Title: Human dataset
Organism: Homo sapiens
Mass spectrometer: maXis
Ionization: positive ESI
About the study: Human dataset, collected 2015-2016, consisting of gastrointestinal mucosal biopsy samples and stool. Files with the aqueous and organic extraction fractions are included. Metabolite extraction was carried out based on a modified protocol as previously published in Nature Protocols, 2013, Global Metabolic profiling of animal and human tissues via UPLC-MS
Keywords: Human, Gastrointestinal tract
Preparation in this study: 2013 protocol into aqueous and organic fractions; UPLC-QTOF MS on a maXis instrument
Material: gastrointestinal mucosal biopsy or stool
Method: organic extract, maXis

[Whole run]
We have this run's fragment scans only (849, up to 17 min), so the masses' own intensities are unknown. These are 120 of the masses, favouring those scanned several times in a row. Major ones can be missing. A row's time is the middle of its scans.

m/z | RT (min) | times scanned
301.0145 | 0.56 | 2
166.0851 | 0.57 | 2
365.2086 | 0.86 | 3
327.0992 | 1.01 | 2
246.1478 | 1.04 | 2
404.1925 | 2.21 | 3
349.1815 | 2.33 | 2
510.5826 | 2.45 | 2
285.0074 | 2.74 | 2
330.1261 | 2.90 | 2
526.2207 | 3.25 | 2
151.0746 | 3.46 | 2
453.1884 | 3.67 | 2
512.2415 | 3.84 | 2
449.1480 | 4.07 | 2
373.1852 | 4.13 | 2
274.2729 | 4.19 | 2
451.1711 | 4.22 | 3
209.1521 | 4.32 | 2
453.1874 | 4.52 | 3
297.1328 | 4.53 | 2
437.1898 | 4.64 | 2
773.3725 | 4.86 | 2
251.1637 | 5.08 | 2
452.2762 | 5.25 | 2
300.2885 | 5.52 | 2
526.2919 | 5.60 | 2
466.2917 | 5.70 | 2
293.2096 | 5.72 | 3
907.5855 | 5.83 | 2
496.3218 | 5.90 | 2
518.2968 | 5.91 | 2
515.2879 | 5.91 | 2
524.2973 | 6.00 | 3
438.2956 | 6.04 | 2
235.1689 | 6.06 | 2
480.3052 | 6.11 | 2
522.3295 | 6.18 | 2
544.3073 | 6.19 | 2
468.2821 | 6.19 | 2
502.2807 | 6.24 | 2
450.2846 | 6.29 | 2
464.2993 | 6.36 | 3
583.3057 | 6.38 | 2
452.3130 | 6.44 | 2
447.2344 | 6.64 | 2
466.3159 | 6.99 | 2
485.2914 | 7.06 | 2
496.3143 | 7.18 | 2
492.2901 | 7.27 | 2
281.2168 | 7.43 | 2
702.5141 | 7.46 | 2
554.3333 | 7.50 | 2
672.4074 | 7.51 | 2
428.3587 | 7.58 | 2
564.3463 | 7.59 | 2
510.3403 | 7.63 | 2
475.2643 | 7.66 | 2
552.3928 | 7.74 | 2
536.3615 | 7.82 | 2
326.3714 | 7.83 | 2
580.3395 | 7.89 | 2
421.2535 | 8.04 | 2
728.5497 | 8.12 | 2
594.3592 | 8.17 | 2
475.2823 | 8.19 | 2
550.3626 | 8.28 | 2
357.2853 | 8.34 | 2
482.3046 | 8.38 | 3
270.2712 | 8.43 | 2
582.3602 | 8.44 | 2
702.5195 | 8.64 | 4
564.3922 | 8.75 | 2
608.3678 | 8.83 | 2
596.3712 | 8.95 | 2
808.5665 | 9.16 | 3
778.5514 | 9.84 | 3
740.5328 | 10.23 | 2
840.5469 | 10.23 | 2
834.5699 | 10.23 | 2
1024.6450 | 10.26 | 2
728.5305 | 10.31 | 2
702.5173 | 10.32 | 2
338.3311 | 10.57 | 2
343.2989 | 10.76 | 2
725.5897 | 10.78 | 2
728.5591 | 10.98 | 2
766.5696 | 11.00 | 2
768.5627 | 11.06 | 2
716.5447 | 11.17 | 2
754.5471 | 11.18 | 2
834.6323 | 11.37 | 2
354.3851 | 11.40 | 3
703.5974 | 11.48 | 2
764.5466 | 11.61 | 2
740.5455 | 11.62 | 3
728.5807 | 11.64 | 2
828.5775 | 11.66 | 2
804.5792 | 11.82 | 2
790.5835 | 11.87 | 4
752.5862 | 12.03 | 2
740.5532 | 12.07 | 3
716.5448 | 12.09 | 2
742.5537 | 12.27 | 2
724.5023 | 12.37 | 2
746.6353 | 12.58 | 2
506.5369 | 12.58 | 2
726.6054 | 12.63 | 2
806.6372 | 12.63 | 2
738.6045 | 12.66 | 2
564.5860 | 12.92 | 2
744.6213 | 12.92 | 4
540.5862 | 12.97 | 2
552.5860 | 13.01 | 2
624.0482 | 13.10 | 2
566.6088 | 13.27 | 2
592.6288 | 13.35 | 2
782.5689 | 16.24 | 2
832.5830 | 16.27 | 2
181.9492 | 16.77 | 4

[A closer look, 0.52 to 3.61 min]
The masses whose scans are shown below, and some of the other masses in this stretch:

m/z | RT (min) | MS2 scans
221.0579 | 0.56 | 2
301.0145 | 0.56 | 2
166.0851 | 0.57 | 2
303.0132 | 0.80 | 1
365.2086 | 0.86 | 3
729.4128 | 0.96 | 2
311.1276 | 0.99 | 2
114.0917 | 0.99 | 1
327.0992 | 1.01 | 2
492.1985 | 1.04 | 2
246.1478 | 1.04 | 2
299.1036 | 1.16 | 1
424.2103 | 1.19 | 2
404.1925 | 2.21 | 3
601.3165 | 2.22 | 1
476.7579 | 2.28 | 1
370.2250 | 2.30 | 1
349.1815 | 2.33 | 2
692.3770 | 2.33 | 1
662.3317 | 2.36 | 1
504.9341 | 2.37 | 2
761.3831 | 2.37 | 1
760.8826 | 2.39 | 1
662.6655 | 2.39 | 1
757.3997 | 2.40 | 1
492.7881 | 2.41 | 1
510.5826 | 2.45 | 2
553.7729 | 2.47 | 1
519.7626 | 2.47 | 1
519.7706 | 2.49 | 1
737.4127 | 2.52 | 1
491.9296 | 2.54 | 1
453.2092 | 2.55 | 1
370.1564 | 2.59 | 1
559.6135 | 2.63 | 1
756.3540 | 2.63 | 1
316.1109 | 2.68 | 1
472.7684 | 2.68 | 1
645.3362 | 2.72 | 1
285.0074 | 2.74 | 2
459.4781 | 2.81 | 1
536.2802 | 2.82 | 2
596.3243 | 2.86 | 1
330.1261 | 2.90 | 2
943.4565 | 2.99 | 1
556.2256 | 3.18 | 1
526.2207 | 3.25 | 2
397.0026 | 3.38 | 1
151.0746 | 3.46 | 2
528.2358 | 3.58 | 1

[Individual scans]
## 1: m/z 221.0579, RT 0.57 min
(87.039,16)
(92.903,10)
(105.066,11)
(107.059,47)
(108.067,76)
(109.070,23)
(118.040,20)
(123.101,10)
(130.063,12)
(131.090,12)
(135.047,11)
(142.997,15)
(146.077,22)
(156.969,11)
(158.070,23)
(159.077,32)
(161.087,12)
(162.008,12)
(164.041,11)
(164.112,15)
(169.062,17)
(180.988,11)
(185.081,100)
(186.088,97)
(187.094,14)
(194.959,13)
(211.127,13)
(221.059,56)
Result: Tentative composition C10H10ClN4+. Confidence 0.52.
Peak formulas, by exact mass:
  221.059 = C10H10ClN4+ precursor
  185.081 = C10H9N4+
  162.008 = C9H5ClN+
  158.070 = C9H8N3+
  130.063 = C9H8N+
  107.059 = C6H7N2+
Candidates for C10H9ClN4 [M+H]+, with the chance of each:
  Cc1cc2cc3n(c2nn1)N=C(Cl)CC3 0.15
  none of these 0.85

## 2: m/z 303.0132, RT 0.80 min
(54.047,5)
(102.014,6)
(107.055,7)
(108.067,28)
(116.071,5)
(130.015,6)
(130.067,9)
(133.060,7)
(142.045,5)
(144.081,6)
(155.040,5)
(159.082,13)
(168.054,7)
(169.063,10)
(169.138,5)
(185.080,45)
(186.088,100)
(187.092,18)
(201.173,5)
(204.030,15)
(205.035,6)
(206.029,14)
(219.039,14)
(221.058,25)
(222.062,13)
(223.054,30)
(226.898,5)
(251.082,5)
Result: Precursor loses SO3 to 223.054. No confident formula. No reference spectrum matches.

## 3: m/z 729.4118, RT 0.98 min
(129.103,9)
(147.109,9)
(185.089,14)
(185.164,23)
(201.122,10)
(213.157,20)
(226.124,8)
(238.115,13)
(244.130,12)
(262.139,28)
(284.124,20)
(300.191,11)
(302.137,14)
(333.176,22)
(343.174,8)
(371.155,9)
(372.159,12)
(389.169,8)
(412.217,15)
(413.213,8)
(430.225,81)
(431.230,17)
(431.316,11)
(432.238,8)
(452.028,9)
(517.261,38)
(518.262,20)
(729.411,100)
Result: Likely formula C32H56N8O11 ([M+H]+, ion C32H57N8O11+). Confidence 0.74.
Peak formulas, by exact mass:
  729.411 = C32H57N8O11+ precursor
  201.122 = C9H17N2O3+
  185.164 = C10H21N2O+
  129.103 = C6H13N2O+

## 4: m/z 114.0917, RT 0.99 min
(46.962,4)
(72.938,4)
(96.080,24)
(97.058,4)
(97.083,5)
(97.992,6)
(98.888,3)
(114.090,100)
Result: Tentative composition C6H12NO+.

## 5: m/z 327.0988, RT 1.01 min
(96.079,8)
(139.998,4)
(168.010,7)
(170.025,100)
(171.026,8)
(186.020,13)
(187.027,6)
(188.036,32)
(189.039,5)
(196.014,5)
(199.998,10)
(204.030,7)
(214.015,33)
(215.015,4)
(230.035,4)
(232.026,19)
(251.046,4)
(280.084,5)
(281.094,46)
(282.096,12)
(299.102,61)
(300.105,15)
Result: Precursor loses CO to 299.102, CH2O2 to 281.094. Candidate ion formulas, none certain: C14H19N2O5S+ 0.28. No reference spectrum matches.

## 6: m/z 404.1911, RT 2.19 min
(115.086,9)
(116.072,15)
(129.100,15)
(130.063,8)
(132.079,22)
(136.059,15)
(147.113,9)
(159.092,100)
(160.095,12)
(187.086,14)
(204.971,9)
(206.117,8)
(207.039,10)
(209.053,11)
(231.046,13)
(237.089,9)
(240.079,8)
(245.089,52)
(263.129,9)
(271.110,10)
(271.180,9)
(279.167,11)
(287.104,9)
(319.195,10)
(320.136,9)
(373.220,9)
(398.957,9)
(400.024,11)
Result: Likely formula C19H25N5O5 ([M+H]+, ion C19H26N5O5+). A better scan would help confirm this. Confidence 0.71.
Peak formulas, by exact mass:
  271.180 = C17H23N2O+
  263.129 = C16H15N4+
  237.089 = C16H13O2+
  209.053 = C9H9N2O4+
  207.039 = C9H7N2O4+
  206.117 = C12H16NO2+
  187.086 = C11H11N2O+
  159.092 = C10H11N2+
  147.113 = C6H15N2O2+
  136.059 = C4H10NO4+
  132.079 = C9H10N+
  130.063 = C9H8N+
  129.100 = C6H13N2O+
  115.086 = C5H11N2O+
Candidates for C19H25N5O5 [M+H]+, with the chance of each:
  CC(NC(=O)C(N)Cc1c[nH]c2ccccc12)C(=O)NC(C)C(=O)NCC(=O)O (in silico) 0.07
  CC(NC(=O)C(CCC(N)=O)NC(=O)C(N)Cc1c[nH]c2ccccc12)C(=O)O 0.04
  none of these 0.89

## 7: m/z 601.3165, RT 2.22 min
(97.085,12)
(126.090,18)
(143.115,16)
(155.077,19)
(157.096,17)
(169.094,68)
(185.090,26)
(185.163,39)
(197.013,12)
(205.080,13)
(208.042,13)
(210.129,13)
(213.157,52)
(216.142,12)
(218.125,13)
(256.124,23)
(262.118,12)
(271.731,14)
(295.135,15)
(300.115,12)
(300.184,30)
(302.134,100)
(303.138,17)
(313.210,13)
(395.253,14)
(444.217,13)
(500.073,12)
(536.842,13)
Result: Likely formula C26H44N6O10 ([M+H]+, ion C26H45N6O10+). A better scan would help confirm this. Confidence 0.73.
Peak formulas, by exact mass:
  444.217 = C21H34NO9+
  395.253 = C21H35N2O5+
  300.184 = C9H26N5O6+
  256.124 = C6H18N5O6+
  216.142 = C8H18N5O2+
  213.157 = C11H21N2O2+
  210.129 = C15H16N+
  185.163 = C10H21N2O+
  185.090 = C8H13N2O3+
  157.096 = C7H13N2O2+
  126.090 = C7H12NO+

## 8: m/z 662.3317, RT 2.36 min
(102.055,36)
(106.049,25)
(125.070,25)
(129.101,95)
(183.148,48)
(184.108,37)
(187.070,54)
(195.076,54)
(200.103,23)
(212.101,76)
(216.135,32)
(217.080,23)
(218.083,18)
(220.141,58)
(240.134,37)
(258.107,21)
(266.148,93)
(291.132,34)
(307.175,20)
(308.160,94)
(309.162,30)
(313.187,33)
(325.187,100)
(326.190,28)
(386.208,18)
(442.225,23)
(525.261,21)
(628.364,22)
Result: Tentative composition C27H48N7O12+. Confidence 0.66.
Peak formulas, by exact mass:
  266.148 = C13H20N3O3+
  212.101 = C9H14N3O3+
  200.103 = C8H14N3O3+
  195.076 = C9H11N2O3+
  184.108 = C8H14N3O2+
  183.148 = C10H19N2O+
  129.101 = C6H13N2O+
  125.070 = C6H9N2O+
  106.049 = C3H8NO3+
  102.055 = C4H8NO2+

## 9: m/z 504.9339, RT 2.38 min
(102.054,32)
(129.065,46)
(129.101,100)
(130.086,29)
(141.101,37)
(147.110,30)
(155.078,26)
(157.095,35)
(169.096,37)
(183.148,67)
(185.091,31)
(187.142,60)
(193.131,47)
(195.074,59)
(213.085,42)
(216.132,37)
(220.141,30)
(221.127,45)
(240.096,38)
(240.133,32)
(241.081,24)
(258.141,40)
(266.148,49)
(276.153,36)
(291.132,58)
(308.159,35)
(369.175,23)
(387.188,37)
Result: By mass alone: 147.110 C6H15N2O2+, 102.054 C4H8NO2+. No confident formula. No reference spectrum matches.

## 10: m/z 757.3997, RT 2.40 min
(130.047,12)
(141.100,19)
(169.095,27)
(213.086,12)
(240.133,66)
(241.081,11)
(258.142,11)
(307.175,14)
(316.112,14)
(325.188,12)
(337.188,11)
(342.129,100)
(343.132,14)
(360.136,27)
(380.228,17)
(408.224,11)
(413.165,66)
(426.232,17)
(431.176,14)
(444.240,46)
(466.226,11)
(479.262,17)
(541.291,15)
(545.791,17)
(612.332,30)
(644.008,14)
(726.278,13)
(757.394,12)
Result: No confident formula. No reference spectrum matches.

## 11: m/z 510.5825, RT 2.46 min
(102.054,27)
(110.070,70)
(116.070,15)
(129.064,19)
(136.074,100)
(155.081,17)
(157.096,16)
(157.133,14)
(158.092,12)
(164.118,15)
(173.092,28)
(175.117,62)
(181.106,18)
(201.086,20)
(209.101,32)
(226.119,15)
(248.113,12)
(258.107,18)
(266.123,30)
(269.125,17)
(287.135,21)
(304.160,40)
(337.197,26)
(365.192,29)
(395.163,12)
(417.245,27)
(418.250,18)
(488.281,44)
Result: By mass alone: 116.070 C5H10NO2+, 102.054 C4H8NO2+. No confident formula. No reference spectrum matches.

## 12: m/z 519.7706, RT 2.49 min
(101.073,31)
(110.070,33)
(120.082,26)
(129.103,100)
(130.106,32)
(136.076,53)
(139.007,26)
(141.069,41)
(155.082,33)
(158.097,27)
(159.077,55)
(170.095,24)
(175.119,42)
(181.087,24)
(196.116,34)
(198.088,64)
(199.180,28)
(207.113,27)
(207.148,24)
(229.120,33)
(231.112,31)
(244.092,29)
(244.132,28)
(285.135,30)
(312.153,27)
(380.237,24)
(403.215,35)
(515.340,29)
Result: No confident formula. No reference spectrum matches.

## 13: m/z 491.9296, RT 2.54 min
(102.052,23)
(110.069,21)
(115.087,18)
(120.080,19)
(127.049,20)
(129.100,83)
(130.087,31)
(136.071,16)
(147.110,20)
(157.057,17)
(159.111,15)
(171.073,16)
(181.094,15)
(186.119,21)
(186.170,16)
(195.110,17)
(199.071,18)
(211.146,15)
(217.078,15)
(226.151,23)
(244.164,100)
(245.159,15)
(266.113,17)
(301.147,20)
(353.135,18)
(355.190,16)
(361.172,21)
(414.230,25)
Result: By mass alone: 147.110 C6H15N2O2+, 130.087 C6H12NO2+, 115.087 C5H11N2O+. No confident formula. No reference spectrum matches.

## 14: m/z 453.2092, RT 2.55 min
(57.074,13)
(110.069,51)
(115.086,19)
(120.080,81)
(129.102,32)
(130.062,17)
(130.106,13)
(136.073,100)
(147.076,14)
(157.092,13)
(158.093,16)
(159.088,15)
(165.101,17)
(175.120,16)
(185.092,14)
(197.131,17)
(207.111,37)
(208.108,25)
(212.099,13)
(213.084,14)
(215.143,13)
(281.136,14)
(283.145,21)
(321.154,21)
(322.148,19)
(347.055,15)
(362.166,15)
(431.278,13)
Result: Precursor loses C12H20O10 to 129.102. By mass alone: 115.086 C5H11N2O+. No confident formula. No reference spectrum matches.

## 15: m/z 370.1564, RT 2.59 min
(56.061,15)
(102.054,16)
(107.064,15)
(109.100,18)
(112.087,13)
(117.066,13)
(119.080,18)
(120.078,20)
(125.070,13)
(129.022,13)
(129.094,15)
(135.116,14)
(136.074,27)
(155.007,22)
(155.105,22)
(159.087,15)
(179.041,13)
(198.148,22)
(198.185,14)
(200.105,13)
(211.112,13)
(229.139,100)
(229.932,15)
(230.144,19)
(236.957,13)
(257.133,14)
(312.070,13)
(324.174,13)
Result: Precursor loses C2H8NO4P to 229.139. By mass alone: 102.054 C4H8NO2+. No confident formula. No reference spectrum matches.

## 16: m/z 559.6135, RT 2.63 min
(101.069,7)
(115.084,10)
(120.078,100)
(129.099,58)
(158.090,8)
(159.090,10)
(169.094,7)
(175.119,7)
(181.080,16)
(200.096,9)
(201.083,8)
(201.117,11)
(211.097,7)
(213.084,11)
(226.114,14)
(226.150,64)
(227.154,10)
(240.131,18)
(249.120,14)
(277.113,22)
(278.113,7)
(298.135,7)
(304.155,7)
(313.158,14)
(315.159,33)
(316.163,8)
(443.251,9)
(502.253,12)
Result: By mass alone: 115.084 C5H11N2O+, 101.069 C4H9N2O+. No confident formula. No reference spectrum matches.

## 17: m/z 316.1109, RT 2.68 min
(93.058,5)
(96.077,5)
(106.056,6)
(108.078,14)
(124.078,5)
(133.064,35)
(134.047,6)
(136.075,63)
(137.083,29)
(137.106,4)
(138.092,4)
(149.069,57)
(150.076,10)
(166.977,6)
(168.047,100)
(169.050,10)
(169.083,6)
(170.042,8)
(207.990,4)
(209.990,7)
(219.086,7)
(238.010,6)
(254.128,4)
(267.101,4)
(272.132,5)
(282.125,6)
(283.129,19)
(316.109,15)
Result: Tentative composition C16H18N3O2S+. Confidence 0.66.
Peak formulas, by exact mass:
  316.109 = C16H18N3O2S+ precursor
  282.125 = C16H16N3O2+
  254.128 = C15H16N3O+
  168.047 = C8H10NOS+
  149.069 = C8H9N2O+
  138.092 = C8H12NO+
  137.106 = C8H13N2+
  136.075 = C8H10NO+
  133.064 = C9H9O+
  108.078 = C7H10N+
Candidates for C16H17N3O2S [M+H]+, with the chance of each:
  Omeprazole 4-desmethylthioether, COc1ccc2nc(SCc3[nH]cc(C)c(=O)c3C)[nH]c2c1 0.15
  none of these 0.85

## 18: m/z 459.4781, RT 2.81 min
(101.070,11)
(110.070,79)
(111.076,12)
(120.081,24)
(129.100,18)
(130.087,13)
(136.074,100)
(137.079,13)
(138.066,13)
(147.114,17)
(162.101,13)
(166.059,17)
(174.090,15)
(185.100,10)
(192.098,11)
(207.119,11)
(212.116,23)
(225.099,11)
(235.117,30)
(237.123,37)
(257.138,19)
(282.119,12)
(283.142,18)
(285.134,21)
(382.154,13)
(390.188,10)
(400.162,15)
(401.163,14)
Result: By mass alone: 130.087 C6H12NO2+, 101.070 C4H9N2O+. No confident formula. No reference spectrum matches.

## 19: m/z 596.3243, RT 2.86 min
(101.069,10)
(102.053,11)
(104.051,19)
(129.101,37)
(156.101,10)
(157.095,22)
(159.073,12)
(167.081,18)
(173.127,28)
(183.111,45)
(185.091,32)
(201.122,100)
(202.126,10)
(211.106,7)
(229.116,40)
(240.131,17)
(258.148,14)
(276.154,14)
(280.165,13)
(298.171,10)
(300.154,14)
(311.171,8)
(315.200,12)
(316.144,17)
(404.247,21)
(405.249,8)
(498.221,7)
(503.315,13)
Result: By mass alone: 102.053 C4H8NO2+, 101.069 C4H9N2O+. No confident formula. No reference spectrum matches.

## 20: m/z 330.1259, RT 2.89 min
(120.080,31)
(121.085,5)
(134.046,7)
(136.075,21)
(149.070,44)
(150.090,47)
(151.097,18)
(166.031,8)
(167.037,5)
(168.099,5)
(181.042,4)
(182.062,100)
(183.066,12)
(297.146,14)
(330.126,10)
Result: C17H19N3O2S, seen as [M+H]+. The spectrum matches Ufiprazole, COc1ccc2[nH]c(SCc3ncc(C)c(OC)c3C)nc2c1 (MSI level 2).
Peak formulas, by exact mass:
  330.126 = C17H20N3O2S+ precursor
  182.062 = C9H12NOS+ (*SCc1ncc(C)c(OC)c1C)
  181.042 = C8H9N2OS+ (*Sc1nc2cc(OC)ccc2[nH]1)
  168.099 = C9H14NO2+
  166.031 = C8H8NOS+
  150.090 = C9H12NO+ (*Cc1ncc(C)c(OC)c1C)
  149.070 = C8H9N2O+ (*c1nc2cc(OC)ccc2[nH]1)
  136.075 = C8H10NO+ (*c1ncc(C)c(OC)c1C)
  120.080 = C8H10N+

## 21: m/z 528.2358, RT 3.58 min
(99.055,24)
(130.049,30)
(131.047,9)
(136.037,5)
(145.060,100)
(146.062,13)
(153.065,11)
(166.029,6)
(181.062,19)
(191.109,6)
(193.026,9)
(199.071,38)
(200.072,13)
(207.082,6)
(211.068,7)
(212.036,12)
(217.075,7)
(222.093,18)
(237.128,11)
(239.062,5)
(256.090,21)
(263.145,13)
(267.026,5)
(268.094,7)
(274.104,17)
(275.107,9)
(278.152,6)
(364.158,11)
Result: Likely formula C24H37N3O8S ([M+H]+, ion C24H38N3O8S+). Confidence 0.92. Class: Carboxylic acids and derivatives.
Peak formulas, by exact mass:
  364.158 = C19H26NO4S+
  222.093 = C12H16NOS+
  217.075 = C15H9N2+
  212.036 = C9H10NO3S+
  211.068 = C9H11N2O4+
  207.082 = C12H15OS+
  191.109 = C9H19O2S+
  153.065 = C7H9N2O2+
  145.060 = C5H9N2O3+
  136.037 = C7H6NO2+
  130.049 = C5H8NO3+
  99.055 = C4H7N2O+
Candidates for C24H37N3O8S [M+H]+, with the chance of each:
  CC(C)(C)c1cc(S(=O)CC(NC(=O)CCC(N)C(=O)O)C(=O)NCC(=O)O)cc(C(C)(C)C)c1O (in silico) 0.21
  none of these 0.79

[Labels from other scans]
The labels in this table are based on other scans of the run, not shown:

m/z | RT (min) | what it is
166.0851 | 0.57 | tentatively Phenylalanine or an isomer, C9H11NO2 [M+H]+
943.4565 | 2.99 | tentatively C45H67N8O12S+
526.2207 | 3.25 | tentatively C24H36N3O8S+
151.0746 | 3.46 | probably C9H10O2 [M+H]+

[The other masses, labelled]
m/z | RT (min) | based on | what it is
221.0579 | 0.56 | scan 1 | tentatively C10H10ClN4+
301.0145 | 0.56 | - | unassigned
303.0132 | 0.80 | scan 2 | unassigned
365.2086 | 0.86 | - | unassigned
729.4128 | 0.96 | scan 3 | probably C32H56N8O11 [M+H]+
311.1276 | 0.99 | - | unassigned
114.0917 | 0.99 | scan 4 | tentatively C6H12NO+
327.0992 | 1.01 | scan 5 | unassigned
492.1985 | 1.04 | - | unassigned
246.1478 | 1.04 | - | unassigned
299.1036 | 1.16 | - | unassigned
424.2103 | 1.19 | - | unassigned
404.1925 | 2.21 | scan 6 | probably C19H25N5O5 [M+H]+
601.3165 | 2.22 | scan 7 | probably C26H44N6O10 [M+H]+
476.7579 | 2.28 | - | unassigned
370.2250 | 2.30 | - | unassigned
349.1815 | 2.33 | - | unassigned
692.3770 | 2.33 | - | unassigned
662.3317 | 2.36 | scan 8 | tentatively C27H48N7O12+
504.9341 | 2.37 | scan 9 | unassigned
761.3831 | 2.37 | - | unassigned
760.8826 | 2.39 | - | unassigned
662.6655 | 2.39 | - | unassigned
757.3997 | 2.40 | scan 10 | unassigned
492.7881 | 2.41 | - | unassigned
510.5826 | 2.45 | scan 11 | unassigned
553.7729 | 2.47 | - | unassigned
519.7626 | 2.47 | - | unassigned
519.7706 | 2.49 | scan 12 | unassigned
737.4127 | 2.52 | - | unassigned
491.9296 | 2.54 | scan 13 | unassigned
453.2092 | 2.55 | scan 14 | unassigned
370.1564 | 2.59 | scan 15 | unassigned
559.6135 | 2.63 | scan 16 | unassigned
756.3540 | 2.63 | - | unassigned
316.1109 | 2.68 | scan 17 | tentatively C16H18N3O2S+
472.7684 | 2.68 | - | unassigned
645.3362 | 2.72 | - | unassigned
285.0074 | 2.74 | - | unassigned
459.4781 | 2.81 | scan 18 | unassigned
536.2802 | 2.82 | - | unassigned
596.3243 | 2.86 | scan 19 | unassigned
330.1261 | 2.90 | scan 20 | putatively Ufiprazole, C17H19N3O2S [M+H]+
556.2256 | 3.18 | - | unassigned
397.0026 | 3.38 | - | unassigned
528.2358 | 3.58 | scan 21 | probably C24H37N3O8S [M+H]+